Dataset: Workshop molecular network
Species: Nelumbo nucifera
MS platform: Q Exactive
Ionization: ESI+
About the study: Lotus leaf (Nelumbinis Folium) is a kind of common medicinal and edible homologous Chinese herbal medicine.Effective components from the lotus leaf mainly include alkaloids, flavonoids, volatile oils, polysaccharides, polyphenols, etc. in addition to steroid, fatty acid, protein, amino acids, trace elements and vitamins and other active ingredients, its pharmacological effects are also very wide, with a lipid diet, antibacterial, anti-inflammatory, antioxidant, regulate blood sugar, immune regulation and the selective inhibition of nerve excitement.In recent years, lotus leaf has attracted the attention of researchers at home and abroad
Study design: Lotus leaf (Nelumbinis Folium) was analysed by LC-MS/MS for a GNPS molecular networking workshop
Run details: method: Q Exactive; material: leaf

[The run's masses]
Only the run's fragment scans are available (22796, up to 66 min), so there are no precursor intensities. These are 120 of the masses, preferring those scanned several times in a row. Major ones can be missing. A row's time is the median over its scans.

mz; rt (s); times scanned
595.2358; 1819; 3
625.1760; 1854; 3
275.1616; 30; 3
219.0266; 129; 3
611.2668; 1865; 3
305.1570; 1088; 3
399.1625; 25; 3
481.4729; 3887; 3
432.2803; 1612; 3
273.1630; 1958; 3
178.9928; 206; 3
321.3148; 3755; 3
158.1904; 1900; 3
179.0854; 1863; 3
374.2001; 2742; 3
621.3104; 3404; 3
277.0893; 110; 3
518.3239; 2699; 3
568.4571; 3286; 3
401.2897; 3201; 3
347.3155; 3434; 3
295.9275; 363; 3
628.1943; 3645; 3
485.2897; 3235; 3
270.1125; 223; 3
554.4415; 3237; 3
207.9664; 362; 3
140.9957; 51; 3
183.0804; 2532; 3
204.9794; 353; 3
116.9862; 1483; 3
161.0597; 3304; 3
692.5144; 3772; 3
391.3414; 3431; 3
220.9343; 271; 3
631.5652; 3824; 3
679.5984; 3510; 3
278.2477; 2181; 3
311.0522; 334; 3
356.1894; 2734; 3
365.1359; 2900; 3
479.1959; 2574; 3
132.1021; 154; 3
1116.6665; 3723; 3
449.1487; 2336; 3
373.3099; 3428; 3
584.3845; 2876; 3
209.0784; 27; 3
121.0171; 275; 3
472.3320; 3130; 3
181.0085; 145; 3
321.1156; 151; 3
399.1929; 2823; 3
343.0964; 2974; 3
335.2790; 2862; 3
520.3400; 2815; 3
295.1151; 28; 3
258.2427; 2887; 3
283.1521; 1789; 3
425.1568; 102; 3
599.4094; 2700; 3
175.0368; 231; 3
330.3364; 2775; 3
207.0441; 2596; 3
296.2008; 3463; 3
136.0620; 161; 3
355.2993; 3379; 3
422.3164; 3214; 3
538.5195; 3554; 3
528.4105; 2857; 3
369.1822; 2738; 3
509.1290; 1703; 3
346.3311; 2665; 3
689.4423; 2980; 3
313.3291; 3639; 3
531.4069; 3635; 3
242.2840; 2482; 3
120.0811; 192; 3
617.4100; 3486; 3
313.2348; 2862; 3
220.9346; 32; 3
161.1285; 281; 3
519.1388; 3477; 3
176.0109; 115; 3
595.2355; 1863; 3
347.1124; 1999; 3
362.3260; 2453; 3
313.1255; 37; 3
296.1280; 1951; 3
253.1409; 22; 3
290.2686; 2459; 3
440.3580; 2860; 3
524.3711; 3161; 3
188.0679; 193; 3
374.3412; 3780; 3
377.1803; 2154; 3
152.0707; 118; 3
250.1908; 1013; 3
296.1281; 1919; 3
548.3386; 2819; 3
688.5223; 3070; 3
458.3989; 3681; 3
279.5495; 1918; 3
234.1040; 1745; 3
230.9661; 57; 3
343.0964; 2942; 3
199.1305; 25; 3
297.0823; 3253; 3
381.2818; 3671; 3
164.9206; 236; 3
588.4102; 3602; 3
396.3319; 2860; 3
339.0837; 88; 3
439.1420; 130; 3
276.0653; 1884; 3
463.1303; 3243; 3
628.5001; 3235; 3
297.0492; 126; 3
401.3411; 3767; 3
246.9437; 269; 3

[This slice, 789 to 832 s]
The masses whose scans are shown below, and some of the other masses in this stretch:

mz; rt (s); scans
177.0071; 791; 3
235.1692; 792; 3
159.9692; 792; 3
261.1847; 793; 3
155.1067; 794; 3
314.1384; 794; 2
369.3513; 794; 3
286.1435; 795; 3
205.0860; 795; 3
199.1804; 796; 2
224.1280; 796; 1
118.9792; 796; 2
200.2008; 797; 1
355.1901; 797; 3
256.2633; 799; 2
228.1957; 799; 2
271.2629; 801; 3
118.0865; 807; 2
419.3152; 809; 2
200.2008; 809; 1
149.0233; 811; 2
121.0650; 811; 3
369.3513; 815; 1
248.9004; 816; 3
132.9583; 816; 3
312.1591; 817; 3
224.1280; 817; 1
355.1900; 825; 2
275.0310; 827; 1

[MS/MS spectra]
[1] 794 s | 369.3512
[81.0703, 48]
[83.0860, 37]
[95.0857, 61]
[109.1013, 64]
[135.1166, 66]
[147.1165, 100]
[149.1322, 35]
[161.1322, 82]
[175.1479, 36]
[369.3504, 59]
Composition C27H45+; not identified further. Class: Steroids and steroid derivatives.
Fragment ions:
  369.3504 precursor
  175.1479 C13H19+
  161.1322 C12H17+
  149.1322 C11H17+
  147.1165 C11H15+
  135.1166 C10H15+
  109.1013 C8H13+
  95.0857 C7H11+
  83.0860 C6H11+
  81.0703 C6H9+

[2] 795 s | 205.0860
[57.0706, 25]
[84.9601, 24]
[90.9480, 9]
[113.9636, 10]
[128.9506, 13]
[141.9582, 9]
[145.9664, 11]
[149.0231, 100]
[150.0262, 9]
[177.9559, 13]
Composition C12H13O3+; not identified further.
Candidates, with the chance of each:
  Monobutyl phthalate, CCCCOC(=O)c1ccccc1C(=O)O as [M+H-H2O]+ (0.25)
  3-ethyl-2,3-dihydrofuro[2,3-h][1,4]benzodioxine, CCC1COc2c(ccc3occc23)O1 as [M+H]+ (0.04)
  none of these (0.71)
Fragment ions:
  149.0231 C8H5O3+ (loss of C4H8)
  57.0706 C4H9+

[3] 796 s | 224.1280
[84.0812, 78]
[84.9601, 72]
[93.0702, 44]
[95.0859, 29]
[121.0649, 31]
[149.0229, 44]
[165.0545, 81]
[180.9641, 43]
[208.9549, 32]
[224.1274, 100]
Composition C12H18NO3+; not identified further.
Fragment ions:
  224.1274 precursor
  165.0545 C9H9O3+ (loss of C3H9N)
  121.0649 C8H9O+
  95.0859 C7H11+
  93.0702 C7H9+
  84.0812 C5H10N+

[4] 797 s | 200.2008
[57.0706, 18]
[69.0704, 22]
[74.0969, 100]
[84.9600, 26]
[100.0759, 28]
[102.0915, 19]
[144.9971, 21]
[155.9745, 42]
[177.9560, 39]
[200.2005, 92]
Composition C12H26NO+; not identified further.
Fragment ions:
  200.2005 precursor
  69.0704 C5H9+
  57.0706 C4H9+

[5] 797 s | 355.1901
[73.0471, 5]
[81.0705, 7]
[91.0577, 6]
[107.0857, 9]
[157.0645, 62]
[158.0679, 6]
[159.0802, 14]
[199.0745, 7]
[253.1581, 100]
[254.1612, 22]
Likely formula C22H26O4 ([M+H]+, ion C22H27O4+). Class: Steroids and steroid derivatives.
Candidates for C22H26O4 [M+H]+, with the chance of each:
  CC(=O)Oc1ccc2c(c1)CCC1C2=CCC2(C)C(OC(C)=O)CCC12 (0.37)
  none of these (0.63)
Fragment ions:
  253.1581 C18H21O+
  159.0802 C11H11O+
  157.0645 C11H9O+
  107.0857 C8H11+
  81.0705 C6H9+

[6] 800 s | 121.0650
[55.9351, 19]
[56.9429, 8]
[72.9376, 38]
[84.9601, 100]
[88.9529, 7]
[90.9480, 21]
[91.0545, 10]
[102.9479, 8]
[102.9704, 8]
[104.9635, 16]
Ion formula probably C8H9O+. This spectrum alone may not be enough to confirm it. Some main peaks are unassigned, so the spectrum may be mixed.

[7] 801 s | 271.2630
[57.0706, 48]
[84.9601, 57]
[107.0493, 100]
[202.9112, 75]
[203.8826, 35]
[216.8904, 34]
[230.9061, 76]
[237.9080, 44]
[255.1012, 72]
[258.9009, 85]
Likely formula C17H34O2 ([M+H]+, ion C17H35O2+). Some main peaks are unassigned, so the spectrum may be mixed.

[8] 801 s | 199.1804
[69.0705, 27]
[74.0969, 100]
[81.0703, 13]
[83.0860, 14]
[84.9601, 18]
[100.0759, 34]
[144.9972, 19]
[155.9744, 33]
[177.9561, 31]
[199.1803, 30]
Likely formula C11H22N2O ([M+H]+, ion C11H23N2O+).
Fragment ions:
  199.1803 precursor
  100.0759 C5H10NO+ (loss of C6H13N)
  83.0860 C6H11+
  81.0703 C6H9+
  74.0969 C4H12N+
  69.0705 C5H9+

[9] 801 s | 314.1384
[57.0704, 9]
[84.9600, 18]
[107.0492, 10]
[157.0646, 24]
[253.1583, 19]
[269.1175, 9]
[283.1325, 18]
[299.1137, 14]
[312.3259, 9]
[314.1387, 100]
Ion formula probably C18H20NO4+.

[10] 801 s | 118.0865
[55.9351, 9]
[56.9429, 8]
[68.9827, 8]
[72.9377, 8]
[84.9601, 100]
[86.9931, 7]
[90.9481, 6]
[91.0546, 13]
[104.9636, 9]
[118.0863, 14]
Ion formula probably C5H12NO2+. This scan alone may not settle the call. Some main peaks are unassigned, so the spectrum may be mixed.

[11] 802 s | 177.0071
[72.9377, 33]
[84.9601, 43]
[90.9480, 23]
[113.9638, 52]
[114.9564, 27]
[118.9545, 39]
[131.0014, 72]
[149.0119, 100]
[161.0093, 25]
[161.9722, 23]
Likely inorganic or metal-containing ion.

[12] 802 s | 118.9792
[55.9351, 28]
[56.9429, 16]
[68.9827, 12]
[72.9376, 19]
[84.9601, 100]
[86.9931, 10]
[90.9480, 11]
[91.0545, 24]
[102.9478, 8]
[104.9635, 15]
Likely inorganic or metal-containing ion.

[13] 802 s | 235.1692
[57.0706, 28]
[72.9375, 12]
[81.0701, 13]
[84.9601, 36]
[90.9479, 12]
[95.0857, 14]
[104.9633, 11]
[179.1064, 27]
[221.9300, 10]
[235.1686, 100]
Composition C15H23O2+; not identified further.

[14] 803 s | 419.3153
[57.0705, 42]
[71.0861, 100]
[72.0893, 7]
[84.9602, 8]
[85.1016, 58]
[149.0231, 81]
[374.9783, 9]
Likely formula C26H42O4 ([M+H]+, ion C26H43O4+).
Fragment ions:
  149.0231 C8H5O3+
  85.1016 C6H13+
  71.0861 C5H11+
  57.0705 C4H9+

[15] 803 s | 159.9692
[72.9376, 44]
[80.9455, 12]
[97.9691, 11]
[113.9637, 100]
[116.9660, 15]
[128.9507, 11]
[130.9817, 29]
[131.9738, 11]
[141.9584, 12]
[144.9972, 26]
Likely inorganic or metal-containing ion.

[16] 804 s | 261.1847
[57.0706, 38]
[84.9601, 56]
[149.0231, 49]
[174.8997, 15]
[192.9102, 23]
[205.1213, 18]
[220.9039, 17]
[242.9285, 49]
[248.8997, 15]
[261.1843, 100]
Ion formula probably C17H25O2+. This spectrum alone may not be enough to confirm it. Some main peaks are unassigned, so the spectrum may be mixed.

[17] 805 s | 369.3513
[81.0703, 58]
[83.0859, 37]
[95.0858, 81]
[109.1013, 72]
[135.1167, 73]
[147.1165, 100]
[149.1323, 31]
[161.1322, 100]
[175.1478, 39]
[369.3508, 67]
Composition C27H45+; not identified further. Class: Steroids and steroid derivatives.
Fragment ions:
  369.3508 precursor
  175.1478 C13H19+
  161.1322 C12H17+
  149.1323 C11H17+
  147.1165 C11H15+
  135.1167 C10H15+
  109.1013 C8H13+
  95.0858 C7H11+
  83.0859 C6H11+
  81.0703 C6H9+

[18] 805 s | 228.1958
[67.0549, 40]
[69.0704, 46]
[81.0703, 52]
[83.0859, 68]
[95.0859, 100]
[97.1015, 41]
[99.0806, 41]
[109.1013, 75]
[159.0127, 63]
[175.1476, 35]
Likely formula C13H22O2 ([M+NH4]+, ion C13H26NO2+).
Fragment ions:
  175.1476 C13H19+ (loss of 2 H2O + NH3)
  109.1013 C8H13+
  99.0806 C6H11O+
  97.1015 C7H13+
  95.0859 C7H11+
  83.0859 C6H11+
  81.0703 C6H9+
  69.0704 C5H9+
  67.0549 C5H7+

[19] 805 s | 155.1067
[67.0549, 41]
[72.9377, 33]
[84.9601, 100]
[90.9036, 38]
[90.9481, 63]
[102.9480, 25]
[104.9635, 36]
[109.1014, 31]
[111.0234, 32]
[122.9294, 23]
Likely formula C9H14O2 ([M+H]+, ion C9H15O2+). Some main peaks are unassigned, so the spectrum may be mixed.

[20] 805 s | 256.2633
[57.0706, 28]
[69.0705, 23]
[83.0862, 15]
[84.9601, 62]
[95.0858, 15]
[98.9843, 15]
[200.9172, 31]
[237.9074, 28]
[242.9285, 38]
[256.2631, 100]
Ion formula probably C16H34NO+.

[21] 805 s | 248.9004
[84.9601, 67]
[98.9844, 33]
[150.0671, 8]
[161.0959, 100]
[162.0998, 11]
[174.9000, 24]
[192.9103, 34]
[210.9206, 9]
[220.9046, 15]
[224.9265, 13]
Likely inorganic or metal-containing ion.

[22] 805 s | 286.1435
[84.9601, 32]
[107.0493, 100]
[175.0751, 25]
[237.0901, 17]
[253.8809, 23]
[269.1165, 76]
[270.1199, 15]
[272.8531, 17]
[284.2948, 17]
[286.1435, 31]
Composition C17H20NO3+; not identified further.
Fragment ions:
  286.1435 precursor
  269.1165 C17H17O3+ (loss of NH3)
  175.0751 C11H11O2+
  107.0493 C7H7O+

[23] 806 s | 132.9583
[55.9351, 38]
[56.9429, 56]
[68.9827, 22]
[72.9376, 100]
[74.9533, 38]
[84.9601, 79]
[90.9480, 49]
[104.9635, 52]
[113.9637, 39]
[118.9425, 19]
Likely inorganic or metal-containing ion.

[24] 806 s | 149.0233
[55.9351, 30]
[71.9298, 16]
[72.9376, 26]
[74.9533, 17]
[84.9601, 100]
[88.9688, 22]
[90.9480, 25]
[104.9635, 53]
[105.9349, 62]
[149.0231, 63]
Ion formula probably C8H5O3+. Possibly formed in the source. Some main peaks are unassigned, so the spectrum may be mixed.

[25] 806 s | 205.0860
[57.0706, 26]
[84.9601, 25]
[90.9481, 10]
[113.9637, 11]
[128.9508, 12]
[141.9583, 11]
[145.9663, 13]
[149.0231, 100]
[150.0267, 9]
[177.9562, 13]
Ion formula probably C12H13O3+.
Candidates for C12H14O4 [M+H-H2O]+, with the chance of each:
  Monobutyl phthalate, CCCCOC(=O)c1ccccc1C(=O)O (0.25)
  none of these (0.75)
Fragment ions:
  149.0231 C8H5O3+ (loss of C4H8)
  57.0706 C4H9+

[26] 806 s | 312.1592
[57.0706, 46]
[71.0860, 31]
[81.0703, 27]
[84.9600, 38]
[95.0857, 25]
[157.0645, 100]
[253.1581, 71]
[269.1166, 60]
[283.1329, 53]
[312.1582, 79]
Likely formula C19H21NO3 ([M+H]+, ion C19H22NO3+).
Candidates for C19H21NO3 [M+H]+, with the chance of each:
  Pronuciferine, COc1cc2c3c(c1OC)C1(C=CC(=O)C=C1)CC3N(C)CC2 (0.17)
  none of these (0.83)
Fragment ions:
  312.1582 precursor
  283.1329 C18H19O3+ (loss of CH3N)
  269.1166 C17H17O3+ (loss of C2H5N)
  253.1581 C18H21O+ (loss of CHNO2)
  157.0645 C11H9O+
  95.0857 C7H11+
  81.0703 C6H9+
  71.0860 C5H11+
  57.0706 C4H9+

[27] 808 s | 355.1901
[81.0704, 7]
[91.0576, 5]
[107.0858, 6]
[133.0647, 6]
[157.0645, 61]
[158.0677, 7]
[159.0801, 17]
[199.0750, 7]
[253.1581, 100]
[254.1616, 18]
Likely formula C22H26O4 ([M+H]+, ion C22H27O4+).
Candidates for C22H26O4 [M+H]+, with the chance of each:
  CC(=O)Oc1ccc2c(c1)CCC1C2=CCC2(C)C(OC(C)=O)CCC12 (0.37)
  none of these (0.63)
Fragment ions:
  253.1581 C18H21O+
  199.0750 C13H11O2+
  159.0801 C11H11O+
  157.0645 C11H9O+
  133.0647 C9H9O+
  107.0858 C8H11+
  81.0704 C6H9+

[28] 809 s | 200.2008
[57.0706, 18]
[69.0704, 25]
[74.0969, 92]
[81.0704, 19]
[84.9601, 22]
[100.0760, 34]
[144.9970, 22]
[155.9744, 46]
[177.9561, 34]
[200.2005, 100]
Composition C12H26NO+; not identified further.
Fragment ions:
  200.2005 precursor
  81.0704 C6H9+
  69.0704 C5H9+
  57.0706 C4H9+

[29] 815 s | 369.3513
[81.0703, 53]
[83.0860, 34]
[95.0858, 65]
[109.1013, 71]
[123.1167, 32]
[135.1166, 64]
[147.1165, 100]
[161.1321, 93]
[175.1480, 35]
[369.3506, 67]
Composition C27H45+; not identified further.
Candidates, with the chance of each:
  Cholestan-3-One, CC(C)CCCC(C)C1CCC2C3CCC4CC(=O)CCC4(C)C3CCC12C as [M+H-H2O]+ (0.18)
  5-beta-cholestan-3-beta,6-beta-diol, CC(C)CCCC(C)C1CCC2C3CC(O)C4CC(O)CCC4(C)C3CCC12C as [M+H-2H2O]+ (0.07)
  5beta-cholestane-3alpha,7alpha-diol, CC(C)CCCC(C)C1CCC2C3C(O)CC4CC(O)CCC4(C)C3CCC12C as [M+H-2H2O]+ (0.06)
  5alpha-Hydroxycholesterol, CC(C)CCCC(C)C1CCC2C3CCC4(O)CC(O)CCC4(C)C3CCC12C as [M+H-2H2O]+ (0.06)
  CC(C)CCCC(C)C1CCC2C3CCC4CC(O)CC(O)C4(C)C3CCC12C as [M+H-2H2O]+ (0.05)
  none of these (0.58)
Fragment ions:
  369.3506 precursor
  175.1480 C13H19+
  161.1321 C12H17+
  147.1165 C11H15+
  135.1166 C10H15+
  123.1167 C9H15+
  109.1013 C8H13+
  95.0858 C7H11+
  83.0860 C6H11+
  81.0703 C6H9+

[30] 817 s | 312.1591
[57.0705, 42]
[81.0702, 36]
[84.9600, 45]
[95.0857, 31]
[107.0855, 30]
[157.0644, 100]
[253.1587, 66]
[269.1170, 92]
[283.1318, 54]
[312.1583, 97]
Composition C19H22NO3+; not identified further.
Fragment ions:
  312.1583 precursor
  269.1170 C17H17O3+ (loss of C2H5N)
  253.1587 C18H21O+ (loss of CHNO2)
  157.0644 C11H9O+
  107.0855 C8H11+
  95.0857 C7H11+
  81.0702 C6H9+
  57.0705 C4H9+

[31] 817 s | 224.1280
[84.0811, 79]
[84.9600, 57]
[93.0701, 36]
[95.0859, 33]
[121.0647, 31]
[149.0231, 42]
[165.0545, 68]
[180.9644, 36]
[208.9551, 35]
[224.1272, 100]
Composition C12H18NO3+; not identified further.
Fragment ions:
  224.1272 precursor
  165.0545 C9H9O3+ (loss of C3H9N)
  121.0647 C8H9O+
  95.0859 C7H11+
  93.0701 C7H9+
  84.0811 C5H10N+

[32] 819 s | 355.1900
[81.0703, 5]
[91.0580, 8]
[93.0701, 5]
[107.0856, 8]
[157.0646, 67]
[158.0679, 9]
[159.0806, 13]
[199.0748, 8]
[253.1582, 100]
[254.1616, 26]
Likely formula C22H26O4 ([M+H]+, ion C22H27O4+). Class: Steroids and steroid derivatives.
Candidates for C22H26O4 [M+H]+, with the chance of each:
  CC(=O)Oc1ccc2c(c1)CCC1C2=CCC2(C)C(OC(C)=O)CCC12 (0.37)
  none of these (0.63)
Fragment ions:
  253.1582 C18H21O+
  199.0748 C13H11O2+
  159.0806 C11H11O+
  157.0646 C11H9O+
  107.0856 C8H11+
  93.0701 C7H9+
  81.0703 C6H9+

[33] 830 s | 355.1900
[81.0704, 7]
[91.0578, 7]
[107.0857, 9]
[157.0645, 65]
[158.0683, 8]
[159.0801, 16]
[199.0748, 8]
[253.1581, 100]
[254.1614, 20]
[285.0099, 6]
Likely formula C22H26O4 ([M+H]+, ion C22H27O4+). Class: Steroids and steroid derivatives.
Candidates for C22H26O4 [M+H]+, with the chance of each:
  CC(=O)Oc1ccc2c(c1)CCC1C2=CCC2(C)C(OC(C)=O)CCC12 (0.37)
  none of these (0.63)
Fragment ions:
  253.1581 C18H21O+
  199.0748 C13H11O2+
  159.0801 C11H11O+
  157.0645 C11H9O+
  107.0857 C8H11+
  81.0704 C6H9+

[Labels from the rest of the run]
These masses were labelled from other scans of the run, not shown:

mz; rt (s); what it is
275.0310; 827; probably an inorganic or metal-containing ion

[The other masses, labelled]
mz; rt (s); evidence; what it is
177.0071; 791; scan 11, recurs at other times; probably an inorganic or metal-containing ion (perhaps background, or a peak's tail)
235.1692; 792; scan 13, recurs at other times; probably C15H23O2+ (perhaps background, or a peak's tail)
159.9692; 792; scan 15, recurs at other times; probably an inorganic or metal-containing ion (perhaps background, or a peak's tail)
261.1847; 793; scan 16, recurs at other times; tentatively C17H25O2+ (the spectrum may be mixed) (perhaps background, or a peak's tail)
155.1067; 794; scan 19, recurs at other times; probably C9H14O2 [M+H]+ (the spectrum may be mixed) (perhaps background, or a peak's tail)
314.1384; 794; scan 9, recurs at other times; tentatively C18H20NO4+ (perhaps background, or a peak's tail)
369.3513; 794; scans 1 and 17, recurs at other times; C27H45+ (perhaps background, or a peak's tail)
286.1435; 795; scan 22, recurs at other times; C17H20NO3+ (perhaps background, or a peak's tail)
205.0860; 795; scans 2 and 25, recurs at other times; C12H13O3+ (perhaps background, or a peak's tail)
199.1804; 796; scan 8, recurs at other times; probably C11H22N2O [M+H]+ (perhaps background, or a peak's tail)
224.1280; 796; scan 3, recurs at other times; C12H18NO3+ (perhaps background, or a peak's tail)
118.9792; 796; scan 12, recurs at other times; probably an inorganic or metal-containing ion (perhaps background, or a peak's tail)
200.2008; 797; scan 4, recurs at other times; C12H26NO+ (perhaps background, or a peak's tail)
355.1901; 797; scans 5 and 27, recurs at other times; probably C22H26O4 [M+H]+ (perhaps background, or a peak's tail)
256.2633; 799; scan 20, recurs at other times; tentatively C16H34NO+ (perhaps background, or a peak's tail)
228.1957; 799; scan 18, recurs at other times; probably C13H22O2 [M+NH4]+ (perhaps background, or a peak's tail)
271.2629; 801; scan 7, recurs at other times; probably C17H34O2 [M+H]+ (the spectrum may be mixed) (perhaps background, or a peak's tail)
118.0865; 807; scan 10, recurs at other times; tentatively C5H12NO2+ (the spectrum may be mixed) (perhaps background, or a peak's tail)
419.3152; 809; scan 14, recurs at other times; probably C26H42O4 [M+H]+ (perhaps background, or a peak's tail)
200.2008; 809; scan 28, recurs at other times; C12H26NO+ (perhaps background, or a peak's tail)
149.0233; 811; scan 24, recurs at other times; tentatively C8H5O3+ (the spectrum may be mixed) (perhaps background, or a peak's tail)
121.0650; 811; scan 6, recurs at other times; tentatively C8H9O+ (the spectrum may be mixed) (perhaps background, or a peak's tail)
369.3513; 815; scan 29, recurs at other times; C27H45+ (perhaps background, or a peak's tail)
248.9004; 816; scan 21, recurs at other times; probably an inorganic or metal-containing ion (perhaps background, or a peak's tail)
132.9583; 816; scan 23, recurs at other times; probably an inorganic or metal-containing ion (perhaps background, or a peak's tail)
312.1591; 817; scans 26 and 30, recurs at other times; probably C19H21NO3 [M+H]+ (perhaps background, or a peak's tail)
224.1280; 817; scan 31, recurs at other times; C12H18NO3+ (perhaps background, or a peak's tail)
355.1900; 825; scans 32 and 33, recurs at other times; probably C22H26O4 [M+H]+ (perhaps background, or a peak's tail)